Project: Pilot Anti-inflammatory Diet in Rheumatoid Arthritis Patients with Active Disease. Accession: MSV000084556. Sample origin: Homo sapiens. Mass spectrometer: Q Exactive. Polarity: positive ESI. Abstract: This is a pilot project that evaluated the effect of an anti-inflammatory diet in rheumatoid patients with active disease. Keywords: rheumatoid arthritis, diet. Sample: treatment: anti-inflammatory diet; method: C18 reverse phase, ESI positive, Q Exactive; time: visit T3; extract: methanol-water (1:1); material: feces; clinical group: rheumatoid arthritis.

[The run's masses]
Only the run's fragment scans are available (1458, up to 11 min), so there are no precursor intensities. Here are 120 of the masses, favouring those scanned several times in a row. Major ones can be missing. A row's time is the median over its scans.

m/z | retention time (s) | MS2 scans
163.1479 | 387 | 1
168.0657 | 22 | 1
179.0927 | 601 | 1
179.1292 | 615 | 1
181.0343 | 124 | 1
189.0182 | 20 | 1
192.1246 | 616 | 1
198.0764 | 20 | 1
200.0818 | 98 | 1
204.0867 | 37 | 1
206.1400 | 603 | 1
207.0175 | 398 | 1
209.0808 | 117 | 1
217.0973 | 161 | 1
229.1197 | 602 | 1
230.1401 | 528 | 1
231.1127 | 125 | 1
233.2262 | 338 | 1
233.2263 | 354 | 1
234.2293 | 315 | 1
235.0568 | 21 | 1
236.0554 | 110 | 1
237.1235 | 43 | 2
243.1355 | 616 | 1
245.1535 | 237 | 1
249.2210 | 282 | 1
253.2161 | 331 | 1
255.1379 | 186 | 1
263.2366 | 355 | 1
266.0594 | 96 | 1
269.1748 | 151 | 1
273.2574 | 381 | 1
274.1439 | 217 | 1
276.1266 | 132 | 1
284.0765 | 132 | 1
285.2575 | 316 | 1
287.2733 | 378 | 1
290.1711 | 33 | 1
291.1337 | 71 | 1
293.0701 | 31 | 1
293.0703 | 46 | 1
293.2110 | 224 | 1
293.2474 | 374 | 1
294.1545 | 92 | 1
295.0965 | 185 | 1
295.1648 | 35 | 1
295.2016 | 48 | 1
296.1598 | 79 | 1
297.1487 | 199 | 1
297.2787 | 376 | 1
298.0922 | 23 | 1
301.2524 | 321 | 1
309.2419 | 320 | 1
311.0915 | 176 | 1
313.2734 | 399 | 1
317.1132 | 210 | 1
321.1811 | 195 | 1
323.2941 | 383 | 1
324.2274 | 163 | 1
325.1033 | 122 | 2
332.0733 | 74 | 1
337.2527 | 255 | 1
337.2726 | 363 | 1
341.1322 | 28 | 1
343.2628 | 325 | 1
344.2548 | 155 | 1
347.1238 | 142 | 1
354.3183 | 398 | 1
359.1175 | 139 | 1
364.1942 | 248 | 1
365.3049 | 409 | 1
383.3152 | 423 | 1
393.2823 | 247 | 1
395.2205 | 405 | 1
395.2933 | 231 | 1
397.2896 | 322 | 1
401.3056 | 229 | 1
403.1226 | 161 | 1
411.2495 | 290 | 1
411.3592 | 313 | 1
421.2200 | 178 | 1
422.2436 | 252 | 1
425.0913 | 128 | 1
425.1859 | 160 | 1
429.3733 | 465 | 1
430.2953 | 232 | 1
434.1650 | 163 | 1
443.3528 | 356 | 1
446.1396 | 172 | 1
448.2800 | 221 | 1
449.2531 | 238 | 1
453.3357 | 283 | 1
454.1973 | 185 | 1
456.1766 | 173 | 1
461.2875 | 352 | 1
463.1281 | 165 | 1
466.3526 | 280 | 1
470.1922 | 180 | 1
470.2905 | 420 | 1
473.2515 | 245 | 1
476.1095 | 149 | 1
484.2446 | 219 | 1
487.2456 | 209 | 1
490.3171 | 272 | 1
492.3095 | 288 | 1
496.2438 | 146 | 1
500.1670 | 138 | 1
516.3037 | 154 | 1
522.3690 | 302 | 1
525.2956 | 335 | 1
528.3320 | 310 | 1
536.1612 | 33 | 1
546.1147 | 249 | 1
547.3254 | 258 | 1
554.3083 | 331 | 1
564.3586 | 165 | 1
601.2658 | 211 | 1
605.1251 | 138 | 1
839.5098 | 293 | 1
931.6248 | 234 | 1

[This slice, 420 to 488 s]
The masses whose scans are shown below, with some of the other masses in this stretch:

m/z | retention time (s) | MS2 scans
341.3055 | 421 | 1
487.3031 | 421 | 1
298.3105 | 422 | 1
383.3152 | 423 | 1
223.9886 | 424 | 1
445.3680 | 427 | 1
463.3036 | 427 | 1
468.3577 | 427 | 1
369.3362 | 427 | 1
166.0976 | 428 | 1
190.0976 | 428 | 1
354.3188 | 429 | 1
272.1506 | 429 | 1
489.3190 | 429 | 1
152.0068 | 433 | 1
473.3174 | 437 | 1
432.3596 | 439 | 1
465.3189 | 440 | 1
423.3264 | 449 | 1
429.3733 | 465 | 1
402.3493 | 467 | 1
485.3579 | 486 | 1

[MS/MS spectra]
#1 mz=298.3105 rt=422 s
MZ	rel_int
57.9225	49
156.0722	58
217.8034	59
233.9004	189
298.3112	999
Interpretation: Ion formula C19H40NO+; adduct and structure open.

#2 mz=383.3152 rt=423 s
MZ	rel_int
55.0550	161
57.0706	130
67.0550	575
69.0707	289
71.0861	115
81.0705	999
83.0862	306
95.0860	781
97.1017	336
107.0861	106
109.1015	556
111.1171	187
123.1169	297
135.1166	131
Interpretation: Ion formula C23H43O4+; adduct and structure open. Estimated probability 0.98.
Peak formulas, by exact mass:
- 135.1166: C10H15+
- 123.1169: C9H15+
- 111.1171: C8H15+
- 109.1015: C8H13+
- 107.0861: C8H11+
- 97.1017: C7H13+
- 95.0860: C7H11+
- 83.0862: C6H11+
- 81.0705: C6H9+
- 71.0861: C5H11+
- 69.0707: C5H9+
- 67.0550: C5H7+
- 57.0706: C4H9+
- 55.0550: C4H7+

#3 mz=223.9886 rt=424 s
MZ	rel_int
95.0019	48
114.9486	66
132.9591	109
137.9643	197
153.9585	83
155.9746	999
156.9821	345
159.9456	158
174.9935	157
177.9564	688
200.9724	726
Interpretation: Likely inorganic or metal-containing ion. Estimated probability 0.80.

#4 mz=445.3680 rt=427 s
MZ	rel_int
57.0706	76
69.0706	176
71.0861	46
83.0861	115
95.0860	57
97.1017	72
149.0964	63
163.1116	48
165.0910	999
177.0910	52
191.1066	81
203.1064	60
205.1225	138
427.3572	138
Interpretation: Ion formula C29H49O3+; adduct and structure open. Estimated probability 1.00. Class: Prenol lipids.
Peak formulas, by exact mass:
- 427.3572: C29H47O2+ (loss of H2O)
- 205.1225: C13H17O2+
- 203.1064: C13H15O2+
- 191.1066: C12H15O2+
- 177.0910: C11H13O2+
- 165.0910: C10H13O2+
- 163.1116: C11H15O+
- 149.0964: C10H13O+
- 97.1017: C7H13+
- 95.0860: C7H11+
- 83.0861: C6H11+
- 71.0861: C5H11+
- 69.0706: C5H9+
- 57.0706: C4H9+

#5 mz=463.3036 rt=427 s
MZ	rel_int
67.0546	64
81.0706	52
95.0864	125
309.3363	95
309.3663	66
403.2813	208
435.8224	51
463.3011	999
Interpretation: Tentative composition C25H44NaO6+.
Peak formulas, by exact mass:
- 463.3011: precursor
- 403.2813: C23H40NaO4+ (loss of C2H4O2)
- 95.0864: C7H11+
- 81.0706: C6H9+
- 67.0546: C5H7+

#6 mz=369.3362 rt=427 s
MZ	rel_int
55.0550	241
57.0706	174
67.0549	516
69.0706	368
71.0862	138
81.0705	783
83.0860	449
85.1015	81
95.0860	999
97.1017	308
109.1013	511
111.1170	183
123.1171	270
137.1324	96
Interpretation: Ion formula C23H45O3+; adduct and structure open. Estimated probability 1.00.
Peak formulas, by exact mass:
- 137.1324: C10H17+
- 123.1171: C9H15+
- 111.1170: C8H15+
- 109.1013: C8H13+
- 97.1017: C7H13+
- 95.0860: C7H11+
- 85.1015: C6H13+
- 83.0860: C6H11+
- 81.0705: C6H9+
- 71.0862: C5H11+
- 69.0706: C5H9+
- 67.0549: C5H7+
- 57.0706: C4H9+
- 55.0550: C4H7+

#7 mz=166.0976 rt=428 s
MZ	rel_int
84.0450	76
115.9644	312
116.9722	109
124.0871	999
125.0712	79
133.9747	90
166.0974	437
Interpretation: C8H12N3O+; most likely C8H11N3O as [M+H]+. No structure assigned. A better scan would help confirm this. Estimated probability 0.85.
Peak formulas, by exact mass:
- 166.0974: precursor
- 125.0712: C6H9N2O+ (loss of C2H3N)
- 124.0871: C6H10N3+ (loss of C2H2O)
- 84.0450: C4H6NO+ (loss of C4H6N2)

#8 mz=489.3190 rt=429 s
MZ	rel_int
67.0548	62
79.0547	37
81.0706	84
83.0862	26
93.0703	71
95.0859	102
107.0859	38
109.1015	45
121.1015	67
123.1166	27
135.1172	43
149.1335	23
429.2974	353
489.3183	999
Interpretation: C27H46NaO6+; most likely C27H46O6 as [M+Na]+. No structure assigned. Estimated probability 0.98.
Peak formulas, by exact mass:
- 489.3183: precursor
- 429.2974: C25H42NaO4+ (loss of C2H4O2)
- 149.1335: C11H17+
- 135.1172: C10H15+
- 123.1166: C9H15+
- 121.1015: C9H13+
- 109.1015: C8H13+
- 107.0859: C8H11+
- 95.0859: C7H11+
- 93.0703: C7H9+
- 83.0862: C6H11+
- 81.0706: C6H9+
- 79.0547: C6H7+
- 67.0548: C5H7+

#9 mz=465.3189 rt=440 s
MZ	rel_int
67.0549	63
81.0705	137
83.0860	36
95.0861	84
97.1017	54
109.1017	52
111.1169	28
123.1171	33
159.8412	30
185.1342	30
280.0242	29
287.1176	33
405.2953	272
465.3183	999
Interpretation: C25H46NaO6+; most likely C25H46O6 as [M+Na]+. No structure assigned. Estimated probability 0.98.
Candidates for C25H46O6 [M+Na]+, with the chance of each:
- 0.09 CCCCCCCCCCCCCCCCC(OC(C)=O)C(COC(C)=O)OC(C)=O (in silico)
- 0.91 other
Peak formulas, by exact mass:
- 465.3183: precursor
- 123.1171: C9H15+
- 111.1169: C8H15+
- 109.1017: C8H13+
- 97.1017: C7H13+
- 95.0861: C7H11+
- 83.0860: C6H11+
- 81.0705: C6H9+
- 67.0549: C5H7+

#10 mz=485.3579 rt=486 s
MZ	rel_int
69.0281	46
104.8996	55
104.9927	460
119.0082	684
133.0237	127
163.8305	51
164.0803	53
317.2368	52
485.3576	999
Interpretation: Formula candidates: C28H54O2PS+, score 0.15.

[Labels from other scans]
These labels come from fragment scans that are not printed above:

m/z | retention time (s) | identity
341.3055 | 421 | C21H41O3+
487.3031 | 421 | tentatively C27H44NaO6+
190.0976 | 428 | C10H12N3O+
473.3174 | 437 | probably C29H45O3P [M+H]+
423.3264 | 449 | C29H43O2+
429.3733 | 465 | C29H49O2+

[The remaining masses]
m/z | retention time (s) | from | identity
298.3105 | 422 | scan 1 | probably C19H40NO+
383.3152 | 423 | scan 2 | C23H43O4+
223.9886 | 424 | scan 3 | probably an inorganic or metal-containing ion
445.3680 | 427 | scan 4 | C29H49O3+
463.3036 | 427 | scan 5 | tentatively C25H44NaO6+
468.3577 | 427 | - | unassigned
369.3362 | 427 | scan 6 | C23H45O3+
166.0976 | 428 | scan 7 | probably C8H11N3O [M+H]+
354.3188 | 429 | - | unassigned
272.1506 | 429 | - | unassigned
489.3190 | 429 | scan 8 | probably C27H46O6 [M+Na]+
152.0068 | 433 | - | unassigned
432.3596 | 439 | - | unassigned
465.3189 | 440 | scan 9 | probably C25H46O6 [M+Na]+
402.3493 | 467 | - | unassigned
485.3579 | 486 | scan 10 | unassigned